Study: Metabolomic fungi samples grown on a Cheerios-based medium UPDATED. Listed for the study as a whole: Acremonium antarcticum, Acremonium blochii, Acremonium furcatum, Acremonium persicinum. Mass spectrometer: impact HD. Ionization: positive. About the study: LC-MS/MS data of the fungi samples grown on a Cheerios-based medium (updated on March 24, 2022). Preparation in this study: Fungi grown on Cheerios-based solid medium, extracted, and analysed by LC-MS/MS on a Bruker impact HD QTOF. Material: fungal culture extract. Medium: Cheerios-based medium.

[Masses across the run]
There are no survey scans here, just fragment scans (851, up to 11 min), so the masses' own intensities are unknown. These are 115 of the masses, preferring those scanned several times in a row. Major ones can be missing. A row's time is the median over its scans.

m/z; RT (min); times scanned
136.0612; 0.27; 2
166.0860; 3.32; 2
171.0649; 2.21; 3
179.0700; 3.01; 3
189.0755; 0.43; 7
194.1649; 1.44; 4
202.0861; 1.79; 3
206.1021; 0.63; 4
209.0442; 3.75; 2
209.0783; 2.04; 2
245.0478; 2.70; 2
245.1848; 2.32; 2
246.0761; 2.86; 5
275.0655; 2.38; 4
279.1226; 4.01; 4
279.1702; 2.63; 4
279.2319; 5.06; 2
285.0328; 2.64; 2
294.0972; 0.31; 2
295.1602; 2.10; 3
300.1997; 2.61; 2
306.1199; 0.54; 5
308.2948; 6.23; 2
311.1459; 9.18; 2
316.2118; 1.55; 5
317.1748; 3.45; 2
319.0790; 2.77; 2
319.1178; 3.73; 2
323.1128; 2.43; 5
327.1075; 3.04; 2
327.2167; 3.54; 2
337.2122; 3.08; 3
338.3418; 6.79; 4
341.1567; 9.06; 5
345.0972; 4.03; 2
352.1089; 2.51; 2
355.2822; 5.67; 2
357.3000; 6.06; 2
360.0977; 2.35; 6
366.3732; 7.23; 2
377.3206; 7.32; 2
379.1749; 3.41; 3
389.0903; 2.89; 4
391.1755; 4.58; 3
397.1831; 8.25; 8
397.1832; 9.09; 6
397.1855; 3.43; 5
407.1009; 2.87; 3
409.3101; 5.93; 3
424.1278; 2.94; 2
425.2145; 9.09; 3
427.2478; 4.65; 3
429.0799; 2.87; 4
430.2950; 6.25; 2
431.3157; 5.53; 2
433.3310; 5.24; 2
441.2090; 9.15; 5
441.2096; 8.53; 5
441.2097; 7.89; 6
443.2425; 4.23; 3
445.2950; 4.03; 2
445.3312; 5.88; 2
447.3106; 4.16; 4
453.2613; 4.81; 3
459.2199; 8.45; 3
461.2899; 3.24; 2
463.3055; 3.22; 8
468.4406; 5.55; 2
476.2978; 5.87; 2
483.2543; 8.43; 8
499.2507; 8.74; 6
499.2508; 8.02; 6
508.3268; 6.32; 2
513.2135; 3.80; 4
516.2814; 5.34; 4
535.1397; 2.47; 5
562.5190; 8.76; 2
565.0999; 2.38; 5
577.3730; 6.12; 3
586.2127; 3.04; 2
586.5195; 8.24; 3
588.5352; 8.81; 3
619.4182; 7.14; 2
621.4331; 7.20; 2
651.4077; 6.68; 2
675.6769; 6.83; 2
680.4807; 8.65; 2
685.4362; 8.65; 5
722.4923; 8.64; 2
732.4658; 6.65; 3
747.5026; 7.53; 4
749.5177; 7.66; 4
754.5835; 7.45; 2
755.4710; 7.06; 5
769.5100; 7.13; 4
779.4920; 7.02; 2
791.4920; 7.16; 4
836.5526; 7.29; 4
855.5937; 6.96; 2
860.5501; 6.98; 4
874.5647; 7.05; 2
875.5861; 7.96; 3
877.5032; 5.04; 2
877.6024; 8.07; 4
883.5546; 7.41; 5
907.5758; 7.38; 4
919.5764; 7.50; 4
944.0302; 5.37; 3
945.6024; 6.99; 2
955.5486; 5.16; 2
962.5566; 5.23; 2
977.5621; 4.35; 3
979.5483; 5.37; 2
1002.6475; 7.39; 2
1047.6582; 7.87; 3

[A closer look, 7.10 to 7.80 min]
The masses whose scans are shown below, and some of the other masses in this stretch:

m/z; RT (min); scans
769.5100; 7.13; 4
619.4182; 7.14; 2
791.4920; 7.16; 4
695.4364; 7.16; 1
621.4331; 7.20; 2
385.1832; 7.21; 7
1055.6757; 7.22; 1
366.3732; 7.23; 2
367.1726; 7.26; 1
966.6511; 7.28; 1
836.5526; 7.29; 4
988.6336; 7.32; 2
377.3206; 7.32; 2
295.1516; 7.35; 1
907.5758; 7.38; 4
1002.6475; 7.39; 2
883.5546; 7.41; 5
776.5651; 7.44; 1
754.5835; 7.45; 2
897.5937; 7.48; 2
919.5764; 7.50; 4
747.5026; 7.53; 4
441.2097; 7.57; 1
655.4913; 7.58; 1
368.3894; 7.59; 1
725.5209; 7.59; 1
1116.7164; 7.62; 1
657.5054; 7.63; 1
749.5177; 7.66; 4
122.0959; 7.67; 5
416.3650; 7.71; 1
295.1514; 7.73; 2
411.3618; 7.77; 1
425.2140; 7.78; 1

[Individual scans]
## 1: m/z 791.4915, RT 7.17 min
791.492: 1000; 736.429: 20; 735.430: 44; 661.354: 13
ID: Best ion formula, uncertain: C42H72NaO12+. This scan alone may not settle the call. Estimated probability 0.75.
Fragment ions:
- 791.492 precursor
- 735.430 C38H64NaO12+ loss of C4H8
- 661.354 C34H54NaO11+

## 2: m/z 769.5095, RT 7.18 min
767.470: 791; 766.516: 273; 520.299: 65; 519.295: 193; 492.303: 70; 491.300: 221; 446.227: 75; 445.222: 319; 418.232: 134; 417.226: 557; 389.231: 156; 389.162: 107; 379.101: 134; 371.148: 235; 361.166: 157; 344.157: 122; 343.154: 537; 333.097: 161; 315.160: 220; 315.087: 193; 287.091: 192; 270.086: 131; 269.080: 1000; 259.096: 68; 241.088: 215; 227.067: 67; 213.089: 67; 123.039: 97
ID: Best ion formula, uncertain: C42H73O12+. Another ion of the same compound would help confirm this. Estimated probability 0.65.
Fragment ions:
- 491.300 C28H43O7+
- 417.226 C24H33O6+
- 389.231 C23H33O5+
- 389.162 C14H29O12+
- 379.101 C18H19O9+
- 371.148 C21H23O6+
- 343.154 C20H23O5+
- 333.097 C17H17O7+
- 315.087 C17H15O6+
- 287.091 C16H15O5+
- 269.080 C16H13O4+
- 259.096 C15H15O4+
- 213.089 C14H13O2+

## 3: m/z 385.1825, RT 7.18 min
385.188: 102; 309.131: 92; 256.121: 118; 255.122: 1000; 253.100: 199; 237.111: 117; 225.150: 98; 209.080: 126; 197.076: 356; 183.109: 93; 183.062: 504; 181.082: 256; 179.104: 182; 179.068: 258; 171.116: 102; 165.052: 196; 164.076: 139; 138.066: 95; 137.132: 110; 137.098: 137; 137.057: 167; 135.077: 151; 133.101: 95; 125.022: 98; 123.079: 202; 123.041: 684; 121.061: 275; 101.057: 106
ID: Best ion formula, uncertain: C17H30NaO8+. Estimated probability 0.60.
Fragment ions:
- 255.122 C13H19O5+
- 209.080 C11H13O4+
- 183.062 C7H12NaO4+
- 179.104 C9H16NaO2+
- 171.116 C13H15+
- 165.052 C7H10NaO3+
- 137.132 C10H17+
- 137.057 C6H10NaO2+
- 135.077 C7H12NaO+
- 133.101 C10H13+
- 125.022 C6H5O3+
- 123.041 C5H8NaO2+
- 121.061 C6H10NaO+

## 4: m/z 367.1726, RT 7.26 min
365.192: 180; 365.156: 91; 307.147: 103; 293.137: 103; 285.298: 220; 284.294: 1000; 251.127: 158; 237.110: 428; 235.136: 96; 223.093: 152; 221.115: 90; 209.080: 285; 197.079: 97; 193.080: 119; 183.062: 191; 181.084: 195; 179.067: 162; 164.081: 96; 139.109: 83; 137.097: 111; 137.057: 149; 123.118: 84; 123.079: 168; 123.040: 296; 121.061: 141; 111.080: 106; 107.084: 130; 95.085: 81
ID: Best ion formula, uncertain: C17H28NaO7+. The call may need more than this one scan. Estimated probability 0.63.
Fragment ions:
- 293.137 C16H21O5+
- 251.127 C14H19O4+
- 237.110 C11H18NaO4+
- 223.093 C10H16NaO4+
- 221.115 C11H18NaO3+
- 209.080 C11H13O4+
- 197.079 C10H13O4+
- 183.062 C7H12NaO4+
- 181.084 C8H14NaO3+
- 179.067 C8H12NaO3+
- 139.109 C7H16NaO+
- 137.057 C6H10NaO2+
- 123.118 C9H15+
- 123.040 C5H8NaO2+
- 111.080 C7H11O+
- 95.085 C7H11+

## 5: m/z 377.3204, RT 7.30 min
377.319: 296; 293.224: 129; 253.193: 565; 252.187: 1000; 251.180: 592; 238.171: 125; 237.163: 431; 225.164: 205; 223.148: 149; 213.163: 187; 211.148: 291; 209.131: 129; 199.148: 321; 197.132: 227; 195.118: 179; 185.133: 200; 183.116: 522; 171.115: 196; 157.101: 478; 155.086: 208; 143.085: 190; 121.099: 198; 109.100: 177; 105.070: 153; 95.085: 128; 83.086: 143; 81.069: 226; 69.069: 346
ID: Best ion formula, uncertain: C28H41+. Estimated probability 0.73.
Fragment ions:
- 377.319 precursor
- 293.224 C22H29+ loss of C6H12
- 253.193 C19H25+
- 252.187 C19H24+•
- 251.180 C19H23+
- 238.171 C18H22+•
- 237.163 C18H21+
- 225.164 C17H21+
- 223.148 C17H19+
- 213.163 C16H21+
- 211.148 C16H19+
- 209.131 C16H17+
- 199.148 C15H19+
- 197.132 C15H17+
- 183.116 C14H15+
- 157.101 C12H13+
- 155.086 C12H11+
- 143.085 C11H11+
- 105.070 C8H9+
- 95.085 C7H11+
- 83.086 C6H11+
- 81.069 C6H9+
- 69.069 C5H9+
Candidates, with the chance of each:
- CC(C)C(C)C=CC(C)C1CC=C2C3=C(CCC21C)C1(C)CCC(O)CC1=CC3 as [M+H-H2O]+, p=8%
- CC(C)C(C)C=CC(C)C1CCC2C3=CC=C4C=CCCC4(C)C3=CCC21C as [M+H]+, p=7%
- not listed, p=85%

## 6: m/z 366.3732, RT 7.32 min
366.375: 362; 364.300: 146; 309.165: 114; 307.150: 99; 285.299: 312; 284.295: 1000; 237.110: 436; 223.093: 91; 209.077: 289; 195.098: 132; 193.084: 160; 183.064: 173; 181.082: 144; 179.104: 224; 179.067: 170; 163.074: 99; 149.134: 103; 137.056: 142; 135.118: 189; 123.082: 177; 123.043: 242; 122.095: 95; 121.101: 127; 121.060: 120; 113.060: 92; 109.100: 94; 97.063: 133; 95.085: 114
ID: Likely formula C24H47NO ([M+H]+, ion C24H48NO+). Some main peaks are unassigned, so the spectrum may be mixed.

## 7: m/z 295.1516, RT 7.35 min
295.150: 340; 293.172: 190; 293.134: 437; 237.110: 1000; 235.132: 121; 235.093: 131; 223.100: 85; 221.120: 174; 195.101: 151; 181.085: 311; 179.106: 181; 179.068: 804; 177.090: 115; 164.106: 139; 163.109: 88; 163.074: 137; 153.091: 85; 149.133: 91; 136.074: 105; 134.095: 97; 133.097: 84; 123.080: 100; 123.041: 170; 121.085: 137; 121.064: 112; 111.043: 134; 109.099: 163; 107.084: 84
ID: Best ion formula, uncertain: C14H24NaO5+. This scan alone may not settle the call. Estimated probability 0.78.
Fragment ions:
- 295.150 precursor
- 235.132 C14H19O3+
- 235.093 C11H16NaO4+ loss of C3H8O
- 195.101 C11H15O3+
- 181.085 C10H13O3+
- 179.106 C11H15O2+
- 179.068 C8H12NaO3+
- 177.090 C11H13O2+
- 163.109 C9H16NaO+
- 153.091 C9H13O2+
- 149.133 C11H17+
- 123.041 C5H8NaO2+
- 121.064 C8H9O+
- 111.043 C6H7O2+
Candidates for C14H24O5 [M+Na]+, with the chance of each:
- 1,2-bis[(4S)-2,2-dimethyl-1,3-dioxolan-4-yl]but-3-en-2-ol, C=CC(O)(CC1COC(C)(C)O1)C1COC(C)(C)O1, p=12%
- not listed, p=88%

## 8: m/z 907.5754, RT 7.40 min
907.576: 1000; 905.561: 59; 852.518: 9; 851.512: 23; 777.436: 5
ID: Best ion formula, uncertain: C48H84NaO14+. This scan alone may not settle the call.

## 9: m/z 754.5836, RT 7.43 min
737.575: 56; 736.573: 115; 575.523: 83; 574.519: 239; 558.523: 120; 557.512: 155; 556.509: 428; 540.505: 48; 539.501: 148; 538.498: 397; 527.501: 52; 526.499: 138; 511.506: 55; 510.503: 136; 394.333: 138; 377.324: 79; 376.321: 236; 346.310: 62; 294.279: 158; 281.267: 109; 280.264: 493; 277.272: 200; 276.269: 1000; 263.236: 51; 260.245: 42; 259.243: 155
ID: Likely formula C43H79NO9 ([M+H]+, ion C43H80NO9+). Estimated probability 0.99.
Fragment ions:
- 736.573 C43H78NO8+ loss of H2O
- 574.519 C37H68NO3+
- 558.523 C37H68NO2+
- 556.509 C37H66NO2+
- 526.499 C36H64NO+
- 510.503 C36H64N+
- 376.321 C24H42NO2+
- 346.310 C23H40NO+
- 294.279 C19H36NO+
- 280.264 C18H34NO+
- 276.269 C19H34N+
- 263.236 C18H31O+

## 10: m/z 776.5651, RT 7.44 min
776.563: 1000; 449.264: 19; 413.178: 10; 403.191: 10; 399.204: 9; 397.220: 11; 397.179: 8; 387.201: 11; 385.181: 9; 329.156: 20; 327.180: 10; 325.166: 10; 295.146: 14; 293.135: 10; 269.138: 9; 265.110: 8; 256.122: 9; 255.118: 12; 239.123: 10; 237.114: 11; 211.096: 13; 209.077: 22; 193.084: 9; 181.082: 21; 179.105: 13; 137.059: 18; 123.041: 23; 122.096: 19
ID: Comes out with scan 9, and the two masses fit one molecule, C43H79NO9, as [M+H]+ there and [M+Na]+ here. Likely the lipid HexCer 37:3;O3 (C43H79NO9, [M+Na]+). Another ion of the same compound would help confirm this. Estimated probability 0.88.
Fragment ions:
- 776.563 precursor
- 387.201 C19H31O8+
- 329.156 C14H26NaO7+
- 327.180 C17H27O6+
- 293.135 C14H22NaO5+
- 269.138 C14H21O5+
- 265.110 C17H15NO2+•
- 237.114 C16H15NO+•
- 211.096 C11H15O4+
- 209.077 C9H14NaO4+
- 193.084 C9H14NaO3+
- 181.082 C8H14NaO3+
- 179.105 C11H15O2+
- 137.059 C8H9O2+
- 123.041 C5H8NaO2+
- 122.096 C8H12N+

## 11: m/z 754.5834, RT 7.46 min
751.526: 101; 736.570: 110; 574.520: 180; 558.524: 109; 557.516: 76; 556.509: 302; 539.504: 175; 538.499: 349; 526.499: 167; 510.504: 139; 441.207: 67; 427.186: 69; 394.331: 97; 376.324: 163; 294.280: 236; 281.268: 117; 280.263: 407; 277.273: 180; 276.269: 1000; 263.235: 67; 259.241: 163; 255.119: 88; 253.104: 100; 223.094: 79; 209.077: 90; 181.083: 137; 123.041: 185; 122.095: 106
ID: Elutes with scan 10, and together they fit one molecule, C43H79NO9, as [M+Na]+ there and [M+H]+ here. That would make the ion C43H80NO9+.
Fragment ions:
- 736.570 C43H78NO8+ loss of H2O
- 574.520 C37H68NO3+
- 558.524 C37H68NO2+
- 556.509 C37H66NO2+
- 526.499 C36H64NO+
- 510.504 C36H64N+
- 394.331 C24H44NO3+
- 294.280 C19H36NO+
- 280.263 C18H34NO+
- 276.269 C19H34N+
- 263.235 C18H31O+
- 259.241 C19H31+

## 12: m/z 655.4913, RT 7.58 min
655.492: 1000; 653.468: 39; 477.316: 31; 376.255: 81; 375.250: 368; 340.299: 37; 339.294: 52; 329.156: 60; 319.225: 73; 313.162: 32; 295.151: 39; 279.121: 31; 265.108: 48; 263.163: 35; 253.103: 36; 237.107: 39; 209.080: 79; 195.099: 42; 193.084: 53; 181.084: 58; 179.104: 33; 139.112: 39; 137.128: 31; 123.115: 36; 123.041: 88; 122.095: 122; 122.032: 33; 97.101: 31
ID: Best ion formula, uncertain: C39H68NaO6+. The call may need more than this one scan. Estimated probability 0.55.
Fragment ions:
- 655.492 precursor
- 477.316 C26H46NaO6+
- 295.151 C14H24NaO5+
- 263.163 C16H23O3+
- 253.103 C11H18NaO5+
- 209.080 C11H13O4+
- 195.099 C9H16NaO3+
- 193.084 C9H14NaO3+
- 179.104 C9H16NaO2+
- 139.112 C9H15O+
- 123.041 C5H8NaO2+
- 97.101 C7H13+

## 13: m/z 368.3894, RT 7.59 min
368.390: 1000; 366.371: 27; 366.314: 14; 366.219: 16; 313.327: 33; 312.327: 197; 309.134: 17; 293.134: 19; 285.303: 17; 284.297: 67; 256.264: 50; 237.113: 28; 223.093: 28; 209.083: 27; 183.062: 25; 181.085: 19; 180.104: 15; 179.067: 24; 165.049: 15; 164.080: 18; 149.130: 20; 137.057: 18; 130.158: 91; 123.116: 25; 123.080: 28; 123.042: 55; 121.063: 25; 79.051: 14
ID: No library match. Formula: undetermined. Neutral losses: C4H8 to 312.327. Small ions: 130.158 C8H20N+, 123.116 C9H15+.

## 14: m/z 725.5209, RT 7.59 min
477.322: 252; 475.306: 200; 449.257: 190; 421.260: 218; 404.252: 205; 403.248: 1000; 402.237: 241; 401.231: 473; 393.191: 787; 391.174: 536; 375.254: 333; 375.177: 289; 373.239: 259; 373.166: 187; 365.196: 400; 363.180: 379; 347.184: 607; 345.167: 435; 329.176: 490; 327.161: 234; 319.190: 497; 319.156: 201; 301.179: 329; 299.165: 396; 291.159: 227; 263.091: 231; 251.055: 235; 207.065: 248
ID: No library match. Ranked ion formulas (unconfirmed): C40H74N2O7P+, score 0.14.

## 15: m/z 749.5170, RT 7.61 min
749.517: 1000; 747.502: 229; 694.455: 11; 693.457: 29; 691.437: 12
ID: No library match. Ranked ion formulas (unconfirmed): C41H74NaO10+, score 0.18; C43H73O10+, score 0.13.

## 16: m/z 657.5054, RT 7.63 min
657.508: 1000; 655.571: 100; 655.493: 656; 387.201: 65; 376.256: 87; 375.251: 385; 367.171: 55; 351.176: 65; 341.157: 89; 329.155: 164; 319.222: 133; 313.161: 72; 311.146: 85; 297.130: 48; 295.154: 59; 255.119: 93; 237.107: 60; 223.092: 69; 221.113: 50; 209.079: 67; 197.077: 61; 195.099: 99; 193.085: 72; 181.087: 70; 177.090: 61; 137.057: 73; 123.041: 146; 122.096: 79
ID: The ion is C39H70NaO6+.

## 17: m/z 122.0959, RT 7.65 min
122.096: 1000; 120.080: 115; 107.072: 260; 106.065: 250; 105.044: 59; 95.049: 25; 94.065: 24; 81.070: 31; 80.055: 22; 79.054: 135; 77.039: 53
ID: The ion is C8H12N+. Estimated probability 0.92.
Fragment ions:
- 122.096 precursor
- 107.072 C7H9N+•
- 106.065 C7H8N+ loss of CH4
- 94.065 C6H8N+ loss of C2H4
- 81.070 C6H9+ loss of C2H3N
- 79.054 C6H7+ loss of C2H5N
- 77.039 C6H5+ loss of C2H7N

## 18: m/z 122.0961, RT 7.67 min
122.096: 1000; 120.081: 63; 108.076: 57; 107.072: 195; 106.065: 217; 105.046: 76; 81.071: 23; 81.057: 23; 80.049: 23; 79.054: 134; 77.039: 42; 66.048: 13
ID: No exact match. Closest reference: 3,5-Dimethylpyridine, Cc1cncc(C)c1 ([M+H]+ 108.0808), shifted by +14.0157 (+CH2). (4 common, 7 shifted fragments) Likely C8H11N, observed as [M+H]+. Likely change: one more CH2 (methylated form or homolog). The link is tentative.
Fragment ions:
- 122.096 precursor
- 107.072 C7H9N+•
- 106.065 C7H8N+ loss of CH4
- 80.049 C5H6N+ loss of C3H6
- 79.054 C6H7+ loss of C2H5N
- 77.039 C6H5+ loss of C2H7N

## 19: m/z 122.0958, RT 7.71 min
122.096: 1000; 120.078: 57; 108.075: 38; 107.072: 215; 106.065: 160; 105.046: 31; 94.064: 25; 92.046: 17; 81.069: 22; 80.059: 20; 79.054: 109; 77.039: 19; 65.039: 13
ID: The ion is C8H12N+. This scan alone may not settle the call.

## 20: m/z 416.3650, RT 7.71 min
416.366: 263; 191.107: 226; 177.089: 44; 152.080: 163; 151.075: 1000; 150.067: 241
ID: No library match. Ranked ion formulas (unconfirmed): C24H51NO2P+, score 0.12.

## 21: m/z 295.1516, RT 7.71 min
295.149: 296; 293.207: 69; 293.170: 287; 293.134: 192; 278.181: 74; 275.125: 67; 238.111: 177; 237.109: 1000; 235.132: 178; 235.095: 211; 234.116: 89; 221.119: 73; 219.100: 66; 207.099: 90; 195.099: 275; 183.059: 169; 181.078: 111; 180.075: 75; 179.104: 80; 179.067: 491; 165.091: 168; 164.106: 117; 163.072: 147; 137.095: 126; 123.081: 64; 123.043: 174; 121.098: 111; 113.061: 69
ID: Likely formula C14H24O5 ([M+Na]+, ion C14H24NaO5+). This scan alone may not settle the call. Estimated probability 0.71.
Fragment ions:
- 295.149 precursor
- 237.109 C11H18NaO4+ loss of C3H6O
- 235.132 C14H19O3+
- 207.099 C10H16NaO3+ loss of C4H8O2
- 195.099 C9H16NaO3+
- 179.104 C9H16NaO2+
- 179.067 C8H12NaO3+
- 165.091 C10H13O2+
- 163.072 C8H12NaO2+
- 137.095 C9H13O+
- 123.043 C7H7O2+

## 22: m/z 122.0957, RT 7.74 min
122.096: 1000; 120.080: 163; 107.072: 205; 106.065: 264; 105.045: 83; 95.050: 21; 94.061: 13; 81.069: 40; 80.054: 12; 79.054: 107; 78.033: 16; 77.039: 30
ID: The ion is C8H12N+. Estimated probability 0.92.
Fragment ions:
- 122.096 precursor
- 107.072 C7H9N+•
- 106.065 C7H8N+ loss of CH4
- 81.069 C6H9+ loss of C2H3N
- 79.054 C6H7+ loss of C2H5N
- 78.033 C5H4N+ loss of C3H8
- 77.039 C6H5+ loss of C2H7N

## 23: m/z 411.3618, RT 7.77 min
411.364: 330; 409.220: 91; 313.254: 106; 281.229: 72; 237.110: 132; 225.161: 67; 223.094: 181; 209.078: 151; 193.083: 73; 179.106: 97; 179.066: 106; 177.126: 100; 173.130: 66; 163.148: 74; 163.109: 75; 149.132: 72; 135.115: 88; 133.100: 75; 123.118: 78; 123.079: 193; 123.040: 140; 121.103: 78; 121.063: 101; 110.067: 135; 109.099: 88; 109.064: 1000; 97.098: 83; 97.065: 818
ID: Best ion formula, uncertain: C29H47O+. Estimated probability 0.57. Class: Steroids and steroid derivatives.
Fragment ions:
- 411.364 precursor
- 177.126 C12H17O+
- 163.148 C12H19+
- 149.132 C11H17+
- 133.100 C10H13+
- 109.064 C7H9O+
- 97.065 C6H9O+
Candidates for C29H46O [M+H]+, with the chance of each:
- Stigmasta-4,22-dien-3-one, CCC(C=CC(C)C1CCC2C3CCC4=CC(=O)CCC4(C)C3CCC12C)C(C)C, p=15%
- CC(C)=C(C)CCC(C)C1CCC2C3C(C)CC4=CC(=O)CCC4(C)C3CCC12C, p=5%
- C=C(CCC(C)C1CCC2C3CCC4=CC(=O)CCC4(C)C3CCC12C)C(C)(C)C, p=4%
- CCC(=CCC(C)C)C(C)C1CCC2C3CCC4=CC(=O)CCC4(C)C3CCC12C, p=4%
- C=C(C)C(C)(C)CCC(C)C1CCC2C3CCC4=CC(=O)CCC4(C)C3CCC12C, p=3%
- not listed, p=69%

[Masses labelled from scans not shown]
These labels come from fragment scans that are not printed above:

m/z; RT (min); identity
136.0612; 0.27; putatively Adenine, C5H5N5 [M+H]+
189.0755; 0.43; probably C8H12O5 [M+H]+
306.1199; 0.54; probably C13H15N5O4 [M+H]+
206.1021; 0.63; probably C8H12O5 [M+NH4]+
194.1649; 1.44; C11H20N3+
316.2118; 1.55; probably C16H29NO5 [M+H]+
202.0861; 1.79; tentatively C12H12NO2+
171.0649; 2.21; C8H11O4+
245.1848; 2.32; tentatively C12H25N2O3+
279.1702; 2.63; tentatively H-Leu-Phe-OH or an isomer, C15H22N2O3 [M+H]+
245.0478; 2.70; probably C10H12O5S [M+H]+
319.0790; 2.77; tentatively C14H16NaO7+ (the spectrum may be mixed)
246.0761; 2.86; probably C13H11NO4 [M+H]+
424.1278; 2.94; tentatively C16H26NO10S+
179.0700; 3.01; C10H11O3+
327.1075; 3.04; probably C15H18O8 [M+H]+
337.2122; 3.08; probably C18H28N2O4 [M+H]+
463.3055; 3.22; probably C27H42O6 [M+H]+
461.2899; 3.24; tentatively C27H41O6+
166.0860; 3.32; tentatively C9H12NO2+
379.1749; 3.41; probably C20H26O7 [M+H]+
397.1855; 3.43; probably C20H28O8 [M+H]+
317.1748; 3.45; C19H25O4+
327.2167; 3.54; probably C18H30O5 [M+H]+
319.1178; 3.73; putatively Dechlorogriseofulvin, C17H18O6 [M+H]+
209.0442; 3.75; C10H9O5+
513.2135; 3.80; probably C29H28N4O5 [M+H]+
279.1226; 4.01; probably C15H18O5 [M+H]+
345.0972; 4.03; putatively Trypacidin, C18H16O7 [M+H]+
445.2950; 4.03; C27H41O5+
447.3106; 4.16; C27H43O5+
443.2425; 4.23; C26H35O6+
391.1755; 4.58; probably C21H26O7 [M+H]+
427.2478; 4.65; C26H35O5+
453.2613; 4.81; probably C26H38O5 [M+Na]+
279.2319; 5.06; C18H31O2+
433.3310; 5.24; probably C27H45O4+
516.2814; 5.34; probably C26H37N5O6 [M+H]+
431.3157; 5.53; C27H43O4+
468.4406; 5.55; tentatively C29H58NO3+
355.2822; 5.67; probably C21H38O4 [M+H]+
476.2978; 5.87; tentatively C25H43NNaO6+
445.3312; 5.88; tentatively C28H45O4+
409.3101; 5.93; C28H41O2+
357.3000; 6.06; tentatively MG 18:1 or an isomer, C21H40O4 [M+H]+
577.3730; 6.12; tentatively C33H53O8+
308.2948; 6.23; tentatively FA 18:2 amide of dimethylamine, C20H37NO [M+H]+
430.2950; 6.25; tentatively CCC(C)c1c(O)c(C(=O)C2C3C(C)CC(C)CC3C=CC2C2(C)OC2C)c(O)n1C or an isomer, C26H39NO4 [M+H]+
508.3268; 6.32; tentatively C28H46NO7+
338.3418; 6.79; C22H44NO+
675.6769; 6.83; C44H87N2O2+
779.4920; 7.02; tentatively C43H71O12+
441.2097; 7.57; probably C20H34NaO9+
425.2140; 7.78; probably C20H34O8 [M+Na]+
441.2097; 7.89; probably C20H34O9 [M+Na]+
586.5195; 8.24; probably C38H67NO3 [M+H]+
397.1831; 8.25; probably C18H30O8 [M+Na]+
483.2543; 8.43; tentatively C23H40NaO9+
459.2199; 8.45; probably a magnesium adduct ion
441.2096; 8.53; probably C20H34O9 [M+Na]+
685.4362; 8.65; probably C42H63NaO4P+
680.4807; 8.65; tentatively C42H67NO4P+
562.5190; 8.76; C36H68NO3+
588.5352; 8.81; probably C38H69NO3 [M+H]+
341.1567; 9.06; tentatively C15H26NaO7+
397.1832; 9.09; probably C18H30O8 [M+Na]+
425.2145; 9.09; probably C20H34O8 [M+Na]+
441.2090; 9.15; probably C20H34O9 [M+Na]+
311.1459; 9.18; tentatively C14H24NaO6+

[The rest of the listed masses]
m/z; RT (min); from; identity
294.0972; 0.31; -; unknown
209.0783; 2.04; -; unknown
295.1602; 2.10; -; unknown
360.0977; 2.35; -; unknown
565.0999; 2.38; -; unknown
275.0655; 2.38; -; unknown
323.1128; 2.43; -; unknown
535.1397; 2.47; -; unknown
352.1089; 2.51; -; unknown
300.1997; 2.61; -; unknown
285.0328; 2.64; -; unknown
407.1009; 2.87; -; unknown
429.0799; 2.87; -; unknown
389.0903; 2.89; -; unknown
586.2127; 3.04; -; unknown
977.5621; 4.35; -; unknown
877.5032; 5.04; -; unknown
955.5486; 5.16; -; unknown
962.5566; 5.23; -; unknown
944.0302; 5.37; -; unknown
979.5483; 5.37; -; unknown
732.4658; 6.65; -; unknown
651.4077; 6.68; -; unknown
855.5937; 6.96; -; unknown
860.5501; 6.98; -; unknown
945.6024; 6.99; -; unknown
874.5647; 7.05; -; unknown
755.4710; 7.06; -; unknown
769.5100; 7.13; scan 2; tentatively C42H73O12+
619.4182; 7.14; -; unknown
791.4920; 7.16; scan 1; tentatively C42H72NaO12+
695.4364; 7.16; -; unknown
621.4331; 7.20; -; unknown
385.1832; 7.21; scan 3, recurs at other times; tentatively C17H30NaO8+ (perhaps background, or a peak's tail)
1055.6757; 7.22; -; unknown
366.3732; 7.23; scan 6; probably C24H47NO [M+H]+ (the spectrum may be mixed)
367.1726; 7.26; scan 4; tentatively C17H28NaO7+
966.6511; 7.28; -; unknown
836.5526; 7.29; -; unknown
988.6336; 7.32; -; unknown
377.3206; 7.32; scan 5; tentatively C28H41+
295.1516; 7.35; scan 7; tentatively C14H24NaO5+
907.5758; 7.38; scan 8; tentatively C48H84NaO14+
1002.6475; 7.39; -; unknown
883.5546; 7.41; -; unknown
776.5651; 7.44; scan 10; likely HexCer 37:3;O3, C43H79NO9 [M+Na]+
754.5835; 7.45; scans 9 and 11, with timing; probably [M+H]+ of the molecule that gives 776.5651 (likely HexCer 37:3;O3)
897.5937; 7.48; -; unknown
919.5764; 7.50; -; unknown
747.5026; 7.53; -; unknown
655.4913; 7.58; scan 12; tentatively C39H68NaO6+
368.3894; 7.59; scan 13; unknown
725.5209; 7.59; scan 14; unknown
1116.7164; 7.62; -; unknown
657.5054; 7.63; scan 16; probably C39H70NaO6+
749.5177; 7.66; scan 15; unknown
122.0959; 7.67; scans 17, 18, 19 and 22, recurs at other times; probably C8H11N [M+H]+ (perhaps background, or a peak's tail)
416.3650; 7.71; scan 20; unknown
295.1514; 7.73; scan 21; probably C14H24O5 [M+Na]+
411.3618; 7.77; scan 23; tentatively C29H47O+
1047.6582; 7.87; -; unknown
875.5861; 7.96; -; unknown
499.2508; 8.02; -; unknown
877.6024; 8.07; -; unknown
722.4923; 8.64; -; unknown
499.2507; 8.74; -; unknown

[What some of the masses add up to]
- At 7.44 min, 2 masses probably come from one molecule, likely HexCer 37:3;O3 (C43H79NO9): 776.5651 [M+Na]+ and 754.5835 [M+H]+.